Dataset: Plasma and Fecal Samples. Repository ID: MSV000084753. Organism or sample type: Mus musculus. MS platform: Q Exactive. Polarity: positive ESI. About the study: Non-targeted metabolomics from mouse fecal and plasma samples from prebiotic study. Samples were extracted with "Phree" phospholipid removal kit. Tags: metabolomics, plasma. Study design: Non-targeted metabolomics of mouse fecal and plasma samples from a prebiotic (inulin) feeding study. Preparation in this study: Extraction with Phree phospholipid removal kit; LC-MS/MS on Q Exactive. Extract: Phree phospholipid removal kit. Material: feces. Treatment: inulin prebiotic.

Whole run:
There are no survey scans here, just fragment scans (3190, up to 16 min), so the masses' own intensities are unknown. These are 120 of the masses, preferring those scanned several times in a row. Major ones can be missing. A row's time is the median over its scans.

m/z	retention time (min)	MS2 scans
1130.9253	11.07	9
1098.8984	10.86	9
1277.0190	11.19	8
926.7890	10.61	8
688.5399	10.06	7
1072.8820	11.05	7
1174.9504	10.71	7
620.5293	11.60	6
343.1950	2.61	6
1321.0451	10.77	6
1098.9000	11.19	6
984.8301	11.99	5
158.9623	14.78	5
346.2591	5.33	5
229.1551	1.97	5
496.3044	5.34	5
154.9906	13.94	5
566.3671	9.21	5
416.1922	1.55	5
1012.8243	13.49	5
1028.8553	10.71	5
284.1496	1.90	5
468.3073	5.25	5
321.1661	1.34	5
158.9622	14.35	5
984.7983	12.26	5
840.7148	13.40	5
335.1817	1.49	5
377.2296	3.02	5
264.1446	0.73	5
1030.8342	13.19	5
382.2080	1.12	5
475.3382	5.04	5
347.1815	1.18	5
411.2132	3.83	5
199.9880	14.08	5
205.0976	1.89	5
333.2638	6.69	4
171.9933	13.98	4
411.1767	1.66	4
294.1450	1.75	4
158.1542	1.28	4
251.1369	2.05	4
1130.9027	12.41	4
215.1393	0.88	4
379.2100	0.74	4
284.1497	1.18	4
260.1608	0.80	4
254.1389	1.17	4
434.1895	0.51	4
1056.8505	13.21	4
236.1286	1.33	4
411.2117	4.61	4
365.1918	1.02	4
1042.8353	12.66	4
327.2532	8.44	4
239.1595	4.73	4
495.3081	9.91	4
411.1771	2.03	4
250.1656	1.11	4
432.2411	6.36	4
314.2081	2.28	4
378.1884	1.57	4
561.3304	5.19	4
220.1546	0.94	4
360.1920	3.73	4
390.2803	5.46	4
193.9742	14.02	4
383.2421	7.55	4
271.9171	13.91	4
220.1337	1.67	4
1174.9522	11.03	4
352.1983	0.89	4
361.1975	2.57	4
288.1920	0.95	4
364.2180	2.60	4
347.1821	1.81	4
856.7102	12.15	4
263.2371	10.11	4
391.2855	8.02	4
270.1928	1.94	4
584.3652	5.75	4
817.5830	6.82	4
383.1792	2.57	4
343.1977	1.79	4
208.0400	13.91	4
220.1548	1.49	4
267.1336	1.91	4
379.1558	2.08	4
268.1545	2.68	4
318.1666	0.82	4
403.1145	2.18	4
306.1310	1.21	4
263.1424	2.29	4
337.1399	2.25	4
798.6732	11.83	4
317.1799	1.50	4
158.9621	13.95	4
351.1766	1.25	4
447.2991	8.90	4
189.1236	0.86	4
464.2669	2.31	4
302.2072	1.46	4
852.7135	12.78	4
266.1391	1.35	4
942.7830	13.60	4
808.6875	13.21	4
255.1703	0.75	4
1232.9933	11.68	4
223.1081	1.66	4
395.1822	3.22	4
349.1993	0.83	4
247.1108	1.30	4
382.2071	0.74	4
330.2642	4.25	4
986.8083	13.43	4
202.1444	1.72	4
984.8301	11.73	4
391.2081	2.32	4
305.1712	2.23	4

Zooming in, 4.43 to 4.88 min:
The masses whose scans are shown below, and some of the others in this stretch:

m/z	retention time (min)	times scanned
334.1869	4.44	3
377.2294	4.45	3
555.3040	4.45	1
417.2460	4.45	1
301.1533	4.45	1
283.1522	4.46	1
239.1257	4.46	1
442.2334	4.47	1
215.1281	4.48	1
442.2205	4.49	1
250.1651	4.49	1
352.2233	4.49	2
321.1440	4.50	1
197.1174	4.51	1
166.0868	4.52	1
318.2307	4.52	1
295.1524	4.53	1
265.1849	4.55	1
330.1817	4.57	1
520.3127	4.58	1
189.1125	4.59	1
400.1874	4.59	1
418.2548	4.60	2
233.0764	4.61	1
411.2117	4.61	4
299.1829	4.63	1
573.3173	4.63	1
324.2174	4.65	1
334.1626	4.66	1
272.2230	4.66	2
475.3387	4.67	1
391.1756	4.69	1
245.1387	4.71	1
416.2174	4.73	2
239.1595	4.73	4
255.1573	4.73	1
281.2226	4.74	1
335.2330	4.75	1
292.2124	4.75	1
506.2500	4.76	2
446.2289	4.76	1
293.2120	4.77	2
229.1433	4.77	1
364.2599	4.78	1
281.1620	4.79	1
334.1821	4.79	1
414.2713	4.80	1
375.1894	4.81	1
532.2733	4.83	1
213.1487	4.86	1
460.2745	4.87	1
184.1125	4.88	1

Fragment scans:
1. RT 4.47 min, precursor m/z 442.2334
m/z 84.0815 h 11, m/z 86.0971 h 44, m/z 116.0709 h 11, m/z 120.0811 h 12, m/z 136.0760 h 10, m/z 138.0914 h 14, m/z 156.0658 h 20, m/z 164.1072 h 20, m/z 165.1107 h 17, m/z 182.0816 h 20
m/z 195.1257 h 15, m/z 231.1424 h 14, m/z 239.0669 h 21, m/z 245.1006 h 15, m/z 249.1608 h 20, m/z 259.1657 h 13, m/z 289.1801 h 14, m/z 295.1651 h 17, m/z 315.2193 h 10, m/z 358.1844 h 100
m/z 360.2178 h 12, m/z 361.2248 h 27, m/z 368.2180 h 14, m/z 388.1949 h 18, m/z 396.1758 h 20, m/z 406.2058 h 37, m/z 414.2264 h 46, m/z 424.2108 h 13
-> Low-mass fragments fit 156.0658 C7H10NO3+, 136.0760 C8H10NO+, 120.0811 C8H10N+, 116.0709 C5H10NO2+, 86.0971 C5H12N+, 84.0815 C5H10N+. Possible markers: 86.0971 (leucine or isoleucine immonium). No confident formula. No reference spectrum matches.

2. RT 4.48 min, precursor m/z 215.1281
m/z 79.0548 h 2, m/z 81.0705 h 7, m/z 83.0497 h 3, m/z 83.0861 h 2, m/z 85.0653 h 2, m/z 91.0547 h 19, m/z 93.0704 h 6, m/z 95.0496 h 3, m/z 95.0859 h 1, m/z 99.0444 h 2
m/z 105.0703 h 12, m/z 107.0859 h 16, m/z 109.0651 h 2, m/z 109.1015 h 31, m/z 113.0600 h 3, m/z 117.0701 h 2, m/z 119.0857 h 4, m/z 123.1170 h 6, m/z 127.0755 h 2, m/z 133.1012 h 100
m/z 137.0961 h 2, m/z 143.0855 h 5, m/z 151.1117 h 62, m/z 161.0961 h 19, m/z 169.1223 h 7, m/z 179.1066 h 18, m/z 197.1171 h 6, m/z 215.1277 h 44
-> Tentative: 2-Undecenedioic acid (C11H18O4, [M+H]+), C(C=CC(=O)O)CCCCCCC(=O)O, or a close isomer. Class: Fatty Acyls.
Peaks:
215.1277 C11H19O4+ (precursor)
151.1117 C10H15O+ (CH2O2 + H2O lost)
133.1012 C10H13+
123.1170 C9H15+ (C2H4O4 lost)
113.0600 C6H9O2+
109.1015 C8H13+
109.0651 C7H9O+
107.0859 C8H11+
105.0703 C8H9+
95.0496 C6H7O+
93.0704 C7H9+
91.0547 C7H7+
85.0653 C5H9O+
83.0497 C5H7O+
81.0705 C6H9+
79.0548 C6H7+

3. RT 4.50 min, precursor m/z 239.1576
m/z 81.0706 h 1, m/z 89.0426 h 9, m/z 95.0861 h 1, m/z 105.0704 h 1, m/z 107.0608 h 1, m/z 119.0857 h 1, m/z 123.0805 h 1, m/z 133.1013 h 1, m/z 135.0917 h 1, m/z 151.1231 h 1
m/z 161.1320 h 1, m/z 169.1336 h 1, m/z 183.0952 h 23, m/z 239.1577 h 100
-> Ion formula C13H23N2S+; adduct and structure open.
Peaks:
239.1577 C13H23N2S+ (precursor)
183.0952 C9H15N2S+ (C4H8 lost)
133.1013 C10H13+
89.0426 C4H9S+

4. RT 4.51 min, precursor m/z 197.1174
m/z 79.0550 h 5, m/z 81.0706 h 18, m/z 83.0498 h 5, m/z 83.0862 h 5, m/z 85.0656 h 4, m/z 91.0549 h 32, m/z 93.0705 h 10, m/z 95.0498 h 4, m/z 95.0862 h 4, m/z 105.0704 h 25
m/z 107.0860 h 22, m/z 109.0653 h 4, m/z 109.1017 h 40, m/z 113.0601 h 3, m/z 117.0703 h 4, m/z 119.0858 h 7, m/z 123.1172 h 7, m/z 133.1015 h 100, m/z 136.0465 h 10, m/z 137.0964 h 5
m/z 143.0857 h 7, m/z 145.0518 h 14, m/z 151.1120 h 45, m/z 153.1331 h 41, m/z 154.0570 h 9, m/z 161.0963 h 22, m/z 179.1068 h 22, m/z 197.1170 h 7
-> Appears at about the same time as scan 2, and together they fit one molecule, C11H18O4, as [M+H]+ there and [M+H-H2O]+ here. That would make the ion C11H17O3+.
Peaks:
197.1170 C11H17O3+ (precursor)
179.1068 C11H15O2+ (H2O lost)
161.0963 C11H13O+ (2 H2O lost)
151.1120 C10H15O+ (CH2O2 lost)
143.0857 C11H11+ (3 H2O lost)
137.0964 C9H13O+ (C2H4O2 lost)
133.1015 C10H13+ (CH2O2 + H2O lost)
123.1172 C9H15+ (C2H2O3 lost)
119.0858 C9H11+ (C2H6O3 lost)
109.1017 C8H13+ (C3H4O3 lost)
107.0860 C8H11+ (C3H6O3 lost)
105.0704 C8H9+ (C3H8O3 lost)
95.0498 C6H7O+
93.0705 C7H9+
91.0549 C7H7+
85.0656 C5H9O+
83.0862 C6H11+
83.0498 C5H7O+
81.0706 C6H9+
79.0550 C6H7+

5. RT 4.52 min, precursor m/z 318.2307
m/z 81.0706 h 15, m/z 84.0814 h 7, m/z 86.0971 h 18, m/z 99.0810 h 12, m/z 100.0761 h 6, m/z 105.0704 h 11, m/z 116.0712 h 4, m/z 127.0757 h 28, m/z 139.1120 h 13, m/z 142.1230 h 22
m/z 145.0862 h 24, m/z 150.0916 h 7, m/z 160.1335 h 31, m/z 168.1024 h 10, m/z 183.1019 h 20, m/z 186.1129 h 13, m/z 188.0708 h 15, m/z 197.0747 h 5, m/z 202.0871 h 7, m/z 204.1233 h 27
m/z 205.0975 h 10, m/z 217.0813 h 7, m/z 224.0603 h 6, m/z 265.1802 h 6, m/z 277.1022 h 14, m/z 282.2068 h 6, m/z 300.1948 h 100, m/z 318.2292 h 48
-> Low-mass fragments fit 142.1230 C8H16NO+, 139.1120 C9H15O+, 105.0704 C8H9+, 100.0761 C5H10NO+, 99.0810 C6H11O+, 86.0971 C5H12N+, 84.0814 C5H10N+, 81.0706 C6H9+. Possible markers: 86.0971 (leucine or isoleucine immonium). No confident formula. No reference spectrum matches.

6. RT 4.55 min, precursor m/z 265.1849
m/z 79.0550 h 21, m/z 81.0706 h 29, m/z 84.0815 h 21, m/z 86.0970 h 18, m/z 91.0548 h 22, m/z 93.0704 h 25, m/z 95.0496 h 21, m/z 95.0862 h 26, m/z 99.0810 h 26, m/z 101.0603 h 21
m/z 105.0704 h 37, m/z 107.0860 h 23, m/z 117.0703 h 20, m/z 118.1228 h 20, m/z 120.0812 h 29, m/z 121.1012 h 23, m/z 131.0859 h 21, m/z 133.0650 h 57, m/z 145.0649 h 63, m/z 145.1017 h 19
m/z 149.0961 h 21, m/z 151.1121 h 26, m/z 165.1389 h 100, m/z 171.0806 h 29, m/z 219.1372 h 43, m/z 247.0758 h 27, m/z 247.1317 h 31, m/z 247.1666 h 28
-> No confident formula. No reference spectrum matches.

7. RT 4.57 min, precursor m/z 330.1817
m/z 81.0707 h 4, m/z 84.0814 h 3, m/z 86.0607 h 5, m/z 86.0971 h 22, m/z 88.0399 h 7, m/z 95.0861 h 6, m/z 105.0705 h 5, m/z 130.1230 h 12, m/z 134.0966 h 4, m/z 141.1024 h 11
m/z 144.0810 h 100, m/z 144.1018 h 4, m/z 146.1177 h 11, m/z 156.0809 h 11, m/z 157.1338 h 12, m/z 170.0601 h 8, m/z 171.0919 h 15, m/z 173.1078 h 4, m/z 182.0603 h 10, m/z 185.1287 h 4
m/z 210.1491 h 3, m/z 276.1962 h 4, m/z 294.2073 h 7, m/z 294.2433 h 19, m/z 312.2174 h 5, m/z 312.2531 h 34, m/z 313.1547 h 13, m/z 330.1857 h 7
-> Neutral losses: NH3 to 313.1547. Low-mass fragments fit 171.0919 C11H11N2+, 157.1338 C8H17N2O+, 156.0809 C11H10N+, 144.0810 C10H10N+, 130.1230 C7H16NO+, 95.0861 C7H11+, 88.0399 C3H6NO2+, 86.0971 C5H12N+, 86.0607 C4H8NO+. Possible markers: 86.0971 (leucine or isoleucine immonium). No confident formula. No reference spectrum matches.

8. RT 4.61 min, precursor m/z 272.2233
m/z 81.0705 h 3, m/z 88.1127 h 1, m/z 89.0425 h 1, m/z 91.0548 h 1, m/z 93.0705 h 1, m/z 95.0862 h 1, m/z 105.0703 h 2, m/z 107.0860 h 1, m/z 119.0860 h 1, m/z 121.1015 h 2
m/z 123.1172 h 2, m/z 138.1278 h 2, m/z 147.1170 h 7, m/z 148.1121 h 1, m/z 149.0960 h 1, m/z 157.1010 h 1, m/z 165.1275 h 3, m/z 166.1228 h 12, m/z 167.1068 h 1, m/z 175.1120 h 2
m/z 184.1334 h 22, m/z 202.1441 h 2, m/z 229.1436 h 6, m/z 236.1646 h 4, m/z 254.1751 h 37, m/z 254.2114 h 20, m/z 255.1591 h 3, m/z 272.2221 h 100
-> C15H30NO3+; most likely C15H29NO3 as [M+H]+. No structure assigned.

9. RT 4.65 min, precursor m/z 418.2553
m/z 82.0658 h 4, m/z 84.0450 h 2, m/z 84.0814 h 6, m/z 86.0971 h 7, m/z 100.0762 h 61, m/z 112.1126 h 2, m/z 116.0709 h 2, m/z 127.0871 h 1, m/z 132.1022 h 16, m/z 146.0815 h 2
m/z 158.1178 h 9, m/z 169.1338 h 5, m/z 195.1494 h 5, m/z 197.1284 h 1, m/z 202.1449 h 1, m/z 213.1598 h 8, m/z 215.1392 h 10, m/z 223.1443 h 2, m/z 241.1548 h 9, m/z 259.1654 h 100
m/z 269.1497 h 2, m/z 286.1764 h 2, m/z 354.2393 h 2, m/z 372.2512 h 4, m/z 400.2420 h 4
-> Ion formula probably C19H36N3O7+.
Peaks:
372.2512 C18H34N3O5+ (CH2O2 lost)
259.1654 C12H23N2O4+
241.1548 C12H21N2O3+
215.1392 C10H19N2O3+
213.1598 C11H21N2O2+
195.1494 C11H19N2O+
169.1338 C9H17N2O+
158.1178 C8H16NO2+
132.1022 C6H14NO2+
100.0762 C5H10NO+
86.0971 C5H12N+
84.0814 C5H10N+

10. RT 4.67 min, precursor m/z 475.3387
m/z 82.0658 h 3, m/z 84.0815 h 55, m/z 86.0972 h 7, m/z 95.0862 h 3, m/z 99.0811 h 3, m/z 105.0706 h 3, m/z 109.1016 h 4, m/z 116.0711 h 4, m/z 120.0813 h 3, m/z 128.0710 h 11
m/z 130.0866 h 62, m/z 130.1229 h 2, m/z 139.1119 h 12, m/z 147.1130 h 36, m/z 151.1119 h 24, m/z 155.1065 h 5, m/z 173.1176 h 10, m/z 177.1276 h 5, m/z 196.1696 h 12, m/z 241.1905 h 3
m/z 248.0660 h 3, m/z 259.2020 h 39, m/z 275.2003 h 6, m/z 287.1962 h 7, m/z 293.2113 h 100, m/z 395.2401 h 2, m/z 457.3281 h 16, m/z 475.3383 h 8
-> Neutral losses: H2O to 457.3281. Low-mass fragments fit 173.1176 C9H17O3+, 147.1130 C6H15N2O2+, 130.0866 C6H12NO2+, 128.0710 C6H10NO2+, 86.0972 C5H12N+, 84.0815 C5H10N+. Possible markers: 84.0815 (lysine or pipecolate immonium). Formula candidates: C25H43N6O3+ 0.13. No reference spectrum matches.

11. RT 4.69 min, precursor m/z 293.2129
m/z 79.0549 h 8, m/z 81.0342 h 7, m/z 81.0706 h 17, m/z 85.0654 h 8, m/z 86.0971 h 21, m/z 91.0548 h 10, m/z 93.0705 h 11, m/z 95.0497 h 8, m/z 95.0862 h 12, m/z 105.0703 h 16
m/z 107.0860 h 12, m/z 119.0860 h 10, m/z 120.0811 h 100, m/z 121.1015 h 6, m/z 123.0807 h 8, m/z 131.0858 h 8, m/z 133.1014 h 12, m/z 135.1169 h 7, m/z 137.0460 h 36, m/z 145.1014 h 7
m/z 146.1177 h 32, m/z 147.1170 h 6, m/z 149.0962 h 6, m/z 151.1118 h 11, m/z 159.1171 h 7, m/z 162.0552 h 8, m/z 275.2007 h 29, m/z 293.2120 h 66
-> Low-mass fragments fit 159.1171 C12H15+, 147.1170 C11H15+, 145.1014 C11H13+, 135.1169 C10H15+, 133.1014 C10H13+, 131.0858 C10H11+, 123.0807 C8H11O+, 121.1015 C9H13+, 119.0860 C9H11+, 107.0860 C8H11+, 105.0703 C8H9+, 95.0862 C7H11+, 95.0497 C6H7O+, 93.0705 C7H9+, 91.0548 C7H7+, 86.0971 C5H12N+, 85.0654 C5H9O+, 81.0706 C6H9+, 81.0342 C5H5O+, 79.0549 C6H7+. Possible markers: 86.0971 (leucine or isoleucine immonium). No confident formula. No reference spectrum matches.

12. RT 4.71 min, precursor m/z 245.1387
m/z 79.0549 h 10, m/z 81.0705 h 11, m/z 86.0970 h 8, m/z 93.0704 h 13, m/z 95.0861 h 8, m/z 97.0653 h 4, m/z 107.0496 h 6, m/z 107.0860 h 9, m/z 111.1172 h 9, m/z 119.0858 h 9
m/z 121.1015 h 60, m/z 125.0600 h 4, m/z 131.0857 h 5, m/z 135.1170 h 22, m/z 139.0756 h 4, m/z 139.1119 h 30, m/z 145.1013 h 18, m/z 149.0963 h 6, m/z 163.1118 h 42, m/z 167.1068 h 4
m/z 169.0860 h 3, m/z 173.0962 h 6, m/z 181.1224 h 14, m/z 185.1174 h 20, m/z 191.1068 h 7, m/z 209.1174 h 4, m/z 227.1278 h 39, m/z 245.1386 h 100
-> Neutral losses: H2O to 227.1278, 3 H2O to 191.1068, C2H4O2 to 185.1174, CH2O2 + H2O to 181.1224. Low-mass fragments fit 135.1170 C10H15+, 125.0600 C7H9O2+, 121.1015 C9H13+, 111.1172 C8H15+, 107.0860 C8H11+, 97.0653 C6H9O+, 95.0861 C7H11+, 93.0704 C7H9+, 86.0970 C5H12N+, 81.0705 C6H9+, 79.0549 C6H7+. No confident formula. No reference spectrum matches.

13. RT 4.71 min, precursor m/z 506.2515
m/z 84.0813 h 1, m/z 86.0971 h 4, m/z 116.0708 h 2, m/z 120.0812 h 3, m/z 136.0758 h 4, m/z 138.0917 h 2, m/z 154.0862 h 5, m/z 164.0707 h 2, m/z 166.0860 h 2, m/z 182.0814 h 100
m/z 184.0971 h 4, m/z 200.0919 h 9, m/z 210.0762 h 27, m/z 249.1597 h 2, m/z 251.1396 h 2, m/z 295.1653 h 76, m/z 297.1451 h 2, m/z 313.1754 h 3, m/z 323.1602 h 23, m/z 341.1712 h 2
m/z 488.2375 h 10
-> C25H36N3O8+; most likely C25H35N3O8 as [M+H]+. No structure assigned. Likely class: Carboxylic acids and derivatives.
Peaks:
323.1602 C16H23N2O5+
295.1653 C15H23N2O4+
210.0762 C10H12NO4+
200.0919 C9H14NO4+
182.0814 C9H12NO3+
154.0862 C8H12NO2+
86.0971 C5H12N+

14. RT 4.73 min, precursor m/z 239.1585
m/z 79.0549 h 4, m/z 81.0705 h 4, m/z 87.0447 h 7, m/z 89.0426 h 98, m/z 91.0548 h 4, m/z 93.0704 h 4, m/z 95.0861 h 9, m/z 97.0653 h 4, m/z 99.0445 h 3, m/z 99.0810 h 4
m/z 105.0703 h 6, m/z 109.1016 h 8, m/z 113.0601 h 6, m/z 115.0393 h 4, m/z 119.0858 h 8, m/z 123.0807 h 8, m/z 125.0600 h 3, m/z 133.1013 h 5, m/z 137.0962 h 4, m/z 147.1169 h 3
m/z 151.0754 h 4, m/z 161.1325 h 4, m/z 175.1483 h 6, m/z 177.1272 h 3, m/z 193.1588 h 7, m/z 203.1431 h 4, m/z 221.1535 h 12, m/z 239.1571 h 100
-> Low-mass fragments fit 119.0858 C9H11+, 109.1016 C8H13+, 105.0703 C8H9+, 95.0861 C7H11+. Formula candidates: C13H23N2S+ 0.10. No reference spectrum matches.

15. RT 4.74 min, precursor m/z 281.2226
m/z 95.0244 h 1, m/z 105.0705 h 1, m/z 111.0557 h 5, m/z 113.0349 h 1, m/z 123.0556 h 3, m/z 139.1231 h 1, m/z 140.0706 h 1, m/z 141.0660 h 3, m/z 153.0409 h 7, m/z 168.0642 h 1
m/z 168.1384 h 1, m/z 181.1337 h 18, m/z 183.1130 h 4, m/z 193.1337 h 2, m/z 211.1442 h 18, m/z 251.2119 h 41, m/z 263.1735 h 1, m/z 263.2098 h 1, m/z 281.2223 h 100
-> Ion formula C16H29N2O2+; adduct and structure open.
Peaks:
281.2223 C16H29N2O2+ (precursor)
251.2119 C15H27N2O+ (CH2O lost)
211.1442 C11H19N2O2+ (C5H10 lost)
193.1337 C11H17N2O+ (C5H12O lost)
183.1130 C9H15N2O2+ (C7H14 lost)
181.1337 C10H17N2O+
141.0660 C6H9N2O2+
123.0556 C6H7N2O+
111.0557 C5H7N2O+

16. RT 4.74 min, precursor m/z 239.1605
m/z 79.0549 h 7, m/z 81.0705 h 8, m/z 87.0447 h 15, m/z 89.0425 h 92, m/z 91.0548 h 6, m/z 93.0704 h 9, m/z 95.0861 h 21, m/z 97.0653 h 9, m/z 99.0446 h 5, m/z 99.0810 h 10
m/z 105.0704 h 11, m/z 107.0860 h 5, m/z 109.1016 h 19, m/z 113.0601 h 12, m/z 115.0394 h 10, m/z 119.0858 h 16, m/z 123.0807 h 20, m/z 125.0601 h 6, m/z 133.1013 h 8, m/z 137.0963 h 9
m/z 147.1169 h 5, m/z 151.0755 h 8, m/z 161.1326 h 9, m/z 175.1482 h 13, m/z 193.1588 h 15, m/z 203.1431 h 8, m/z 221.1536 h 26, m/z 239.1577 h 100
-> Low-mass fragments fit 99.0810 C6H11O+, 87.0447 C4H7O2+. No confident formula. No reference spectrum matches.

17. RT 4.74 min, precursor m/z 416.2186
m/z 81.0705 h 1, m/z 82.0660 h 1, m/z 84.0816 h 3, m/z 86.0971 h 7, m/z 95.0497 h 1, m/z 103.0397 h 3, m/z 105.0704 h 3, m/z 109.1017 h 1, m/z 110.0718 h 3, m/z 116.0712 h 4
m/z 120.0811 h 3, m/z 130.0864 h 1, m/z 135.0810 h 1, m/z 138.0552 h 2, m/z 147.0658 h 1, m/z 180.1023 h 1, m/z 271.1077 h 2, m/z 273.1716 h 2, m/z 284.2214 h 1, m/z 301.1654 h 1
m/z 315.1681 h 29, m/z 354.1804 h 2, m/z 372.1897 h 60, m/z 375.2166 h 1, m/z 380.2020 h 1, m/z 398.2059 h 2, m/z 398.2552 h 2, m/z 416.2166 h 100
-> C20H31N3NaO5+; most likely C20H31N3O5 as [M+Na]+. No structure assigned.
Peaks:
416.2166 C20H31N3NaO5+ (precursor)
372.1897 C18H27N3NaO4+ (C2H4O lost)
315.1681 C16H24N2NaO3+
120.0811 C8H10N+
116.0712 C5H10NO2+
110.0718 C5H8N3+
105.0704 C8H9+
103.0397 C4H7O3+
86.0971 C5H12N+
84.0816 C5H10N+

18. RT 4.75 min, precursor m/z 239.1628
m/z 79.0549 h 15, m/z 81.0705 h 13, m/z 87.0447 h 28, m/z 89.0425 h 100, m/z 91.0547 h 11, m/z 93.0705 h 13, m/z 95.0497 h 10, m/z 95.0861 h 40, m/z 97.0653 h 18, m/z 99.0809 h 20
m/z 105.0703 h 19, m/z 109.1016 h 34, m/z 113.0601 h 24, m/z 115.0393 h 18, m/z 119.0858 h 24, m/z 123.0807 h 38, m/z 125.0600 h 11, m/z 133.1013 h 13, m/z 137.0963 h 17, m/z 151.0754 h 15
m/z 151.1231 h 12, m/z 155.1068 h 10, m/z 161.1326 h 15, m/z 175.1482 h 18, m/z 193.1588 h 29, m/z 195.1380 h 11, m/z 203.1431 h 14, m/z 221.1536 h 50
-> Neutral losses: H2O to 221.1536, 2 H2O to 203.1431, CH2O2 + H2O to 175.1482. Low-mass fragments fit 161.1326 C12H17+, 133.1013 C10H13+, 125.0600 C7H9O2+, 123.0807 C8H11O+, 119.0858 C9H11+, 115.0393 C5H7O3+, 113.0601 C6H9O2+, 109.1016 C8H13+, 105.0703 C8H9+, 99.0809 C6H11O+, 97.0653 C6H9O+, 95.0861 C7H11+, 95.0497 C6H7O+, 93.0705 C7H9+, 91.0547 C7H7+, 87.0447 C4H7O2+, 81.0705 C6H9+. No confident formula. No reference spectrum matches.

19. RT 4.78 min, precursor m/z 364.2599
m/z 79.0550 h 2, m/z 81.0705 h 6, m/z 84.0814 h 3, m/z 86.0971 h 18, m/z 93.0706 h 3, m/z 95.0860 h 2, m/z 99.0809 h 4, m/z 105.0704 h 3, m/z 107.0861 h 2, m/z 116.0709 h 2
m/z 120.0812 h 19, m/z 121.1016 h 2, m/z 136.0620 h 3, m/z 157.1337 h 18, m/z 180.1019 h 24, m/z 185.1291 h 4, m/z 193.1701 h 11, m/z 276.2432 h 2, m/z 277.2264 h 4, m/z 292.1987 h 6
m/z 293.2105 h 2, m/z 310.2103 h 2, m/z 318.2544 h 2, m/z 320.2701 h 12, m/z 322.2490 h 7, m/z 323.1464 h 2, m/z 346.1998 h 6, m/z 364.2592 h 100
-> Formula C20H33N3O3 ([M+H]+), rings plus double bonds: 6. No structure assigned.
Peaks:
364.2592 C20H34N3O3+ (precursor)
322.2490 C18H32N3O2+ (C2H2O lost)
320.2701 C19H34N3O+ (CO2 lost)
318.2544 C19H32N3O+ (CH2O2 lost)
276.2432 C17H30N3+ (C3H4O3 lost)
193.1701 C12H21N2+
185.1291 C9H17N2O2+
180.1019 C10H14NO2+
157.1337 C8H17N2O+
121.1016 C9H13+
120.0812 C8H10N+
116.0709 C5H10NO2+
107.0861 C8H11+
105.0704 C8H9+
99.0809 C6H11O+
95.0860 C7H11+
93.0706 C7H9+
86.0971 C5H12N+
84.0814 C5H10N+
81.0705 C6H9+
79.0550 C6H7+

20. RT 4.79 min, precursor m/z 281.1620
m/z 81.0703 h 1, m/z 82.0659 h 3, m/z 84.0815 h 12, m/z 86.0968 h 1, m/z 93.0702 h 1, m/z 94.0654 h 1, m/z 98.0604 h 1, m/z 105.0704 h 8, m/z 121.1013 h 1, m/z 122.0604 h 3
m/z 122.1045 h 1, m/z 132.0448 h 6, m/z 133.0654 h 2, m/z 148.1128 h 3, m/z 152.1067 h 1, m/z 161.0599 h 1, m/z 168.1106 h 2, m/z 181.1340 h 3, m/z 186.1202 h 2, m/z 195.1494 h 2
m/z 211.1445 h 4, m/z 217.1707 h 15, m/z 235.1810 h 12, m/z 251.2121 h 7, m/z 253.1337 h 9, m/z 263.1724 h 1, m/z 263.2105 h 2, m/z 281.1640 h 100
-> Low-mass fragments fit 148.1128 C10H14N+, 122.0604 C7H8NO+, 121.1013 C9H13+, 105.0704 C8H9+, 98.0604 C5H8NO+, 94.0654 C6H8N+, 93.0702 C7H9+, 86.0968 C5H12N+, 84.0815 C5H10N+, 82.0659 C5H8N+, 81.0703 C6H9+. Possible markers: 84.0815 (lysine or pipecolate immonium). No confident formula. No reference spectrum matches.

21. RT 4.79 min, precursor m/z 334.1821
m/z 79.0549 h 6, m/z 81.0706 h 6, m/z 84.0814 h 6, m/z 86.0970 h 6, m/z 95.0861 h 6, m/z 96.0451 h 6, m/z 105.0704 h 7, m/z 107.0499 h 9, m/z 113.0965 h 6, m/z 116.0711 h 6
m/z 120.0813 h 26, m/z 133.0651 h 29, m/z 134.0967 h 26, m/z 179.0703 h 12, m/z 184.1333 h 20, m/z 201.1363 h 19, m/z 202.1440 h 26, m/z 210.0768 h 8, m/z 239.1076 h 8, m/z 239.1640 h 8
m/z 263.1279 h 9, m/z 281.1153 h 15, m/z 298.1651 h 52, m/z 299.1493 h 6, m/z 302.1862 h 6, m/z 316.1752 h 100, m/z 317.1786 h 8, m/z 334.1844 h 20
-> Low-mass fragments fit 134.0967 C9H12N+, 120.0813 C8H10N+, 116.0711 C5H10NO2+, 113.0965 C7H13O+, 107.0499 C7H7O+, 105.0704 C8H9+, 96.0451 C5H6NO+, 95.0861 C7H11+, 86.0970 C5H12N+, 84.0814 C5H10N+, 81.0706 C6H9+, 79.0549 C6H7+. Possible markers: 120.0813 (phenylalanine immonium). No confident formula. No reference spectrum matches.

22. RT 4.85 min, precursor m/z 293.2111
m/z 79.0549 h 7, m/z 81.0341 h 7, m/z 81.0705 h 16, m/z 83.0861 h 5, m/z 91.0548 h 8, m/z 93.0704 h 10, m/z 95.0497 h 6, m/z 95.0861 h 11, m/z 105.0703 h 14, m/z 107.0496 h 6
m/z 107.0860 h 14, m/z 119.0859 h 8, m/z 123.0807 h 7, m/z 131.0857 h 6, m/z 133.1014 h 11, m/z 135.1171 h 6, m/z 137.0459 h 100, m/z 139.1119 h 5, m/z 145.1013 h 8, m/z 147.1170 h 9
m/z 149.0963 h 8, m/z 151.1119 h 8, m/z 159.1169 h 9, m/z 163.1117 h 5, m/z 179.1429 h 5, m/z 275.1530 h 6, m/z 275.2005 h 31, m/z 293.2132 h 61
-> Ion formula C18H29O3+; adduct and structure open. Likely class: Fatty Acyls.
Peaks:
293.2132 C18H29O3+ (precursor)
275.2005 C18H27O2+ (H2O lost)
179.1429 C12H19O+
163.1117 C11H15O+
159.1169 C12H15+
151.1119 C10H15O+
149.0963 C10H13O+
147.1170 C11H15+
145.1013 C11H13+
139.1119 C9H15O+
135.1171 C10H15+
133.1014 C10H13+
131.0857 C10H11+
123.0807 C8H11O+
119.0859 C9H11+
107.0860 C8H11+
107.0496 C7H7O+
105.0703 C8H9+
95.0861 C7H11+
95.0497 C6H7O+
93.0704 C7H9+
91.0548 C7H7+
83.0861 C6H11+
81.0705 C6H9+
81.0341 C5H5O+
79.0549 C6H7+

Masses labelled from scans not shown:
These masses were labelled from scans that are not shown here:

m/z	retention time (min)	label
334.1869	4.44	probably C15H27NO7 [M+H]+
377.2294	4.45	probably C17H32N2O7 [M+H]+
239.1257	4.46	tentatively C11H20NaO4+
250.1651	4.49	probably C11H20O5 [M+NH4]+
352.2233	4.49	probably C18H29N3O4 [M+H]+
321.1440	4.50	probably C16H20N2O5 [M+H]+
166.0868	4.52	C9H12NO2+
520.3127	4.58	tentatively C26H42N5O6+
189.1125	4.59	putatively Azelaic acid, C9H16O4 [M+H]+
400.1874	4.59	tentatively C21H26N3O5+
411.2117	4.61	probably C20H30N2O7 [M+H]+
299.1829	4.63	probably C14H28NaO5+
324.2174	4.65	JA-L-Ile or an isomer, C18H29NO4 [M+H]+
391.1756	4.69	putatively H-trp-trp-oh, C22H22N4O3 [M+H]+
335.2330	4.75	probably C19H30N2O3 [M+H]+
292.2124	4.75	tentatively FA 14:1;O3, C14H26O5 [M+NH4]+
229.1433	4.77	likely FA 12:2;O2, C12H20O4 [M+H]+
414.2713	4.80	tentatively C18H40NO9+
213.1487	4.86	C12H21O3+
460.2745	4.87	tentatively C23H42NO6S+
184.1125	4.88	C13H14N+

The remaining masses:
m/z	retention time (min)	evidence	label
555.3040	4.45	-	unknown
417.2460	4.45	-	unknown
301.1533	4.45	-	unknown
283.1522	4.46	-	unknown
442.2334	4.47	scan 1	unknown
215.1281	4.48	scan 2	tentatively 2-Undecenedioic acid or an isomer, C11H18O4 [M+H]+
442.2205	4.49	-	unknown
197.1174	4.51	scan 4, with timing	probably [M+H-H2O]+ of the molecule that gives 215.1281 (tentatively 2-Undecenedioic acid or an isomer)
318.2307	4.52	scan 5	unknown
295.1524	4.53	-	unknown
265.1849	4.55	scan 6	unknown
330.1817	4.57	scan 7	unknown
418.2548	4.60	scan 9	tentatively C19H36N3O7+
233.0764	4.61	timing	probably [M+2Na-H]+ of the molecule that gives 189.1125 (putatively Azelaic acid)
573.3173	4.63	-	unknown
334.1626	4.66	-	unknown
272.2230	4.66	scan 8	probably C15H29NO3 [M+H]+
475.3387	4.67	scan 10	unknown
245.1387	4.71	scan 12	unknown
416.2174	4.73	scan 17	probably C20H31N3O5 [M+Na]+
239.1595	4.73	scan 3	C13H23N2S+
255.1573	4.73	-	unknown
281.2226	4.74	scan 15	C16H29N2O2+
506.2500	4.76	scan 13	probably C25H35N3O8 [M+H]+
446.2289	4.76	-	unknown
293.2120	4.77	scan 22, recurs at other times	C18H29O3+ (perhaps background, or a peak's tail)
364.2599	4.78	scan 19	probably C20H33N3O3 [M+H]+
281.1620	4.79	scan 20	unknown
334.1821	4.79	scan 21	unknown
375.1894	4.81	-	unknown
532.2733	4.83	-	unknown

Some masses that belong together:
- At 4.48 min, 2 masses probably come from one molecule, tentatively 2-Undecenedioic acid or an isomer (C11H18O4): 215.1281 [M+H]+ and 197.1174 [M+H-H2O]+.
- At 4.59 min, 2 masses probably come from one molecule, putatively Azelaic acid (C9H16O4): 189.1125 [M+H]+ and 233.0764 [M+2Na-H]+.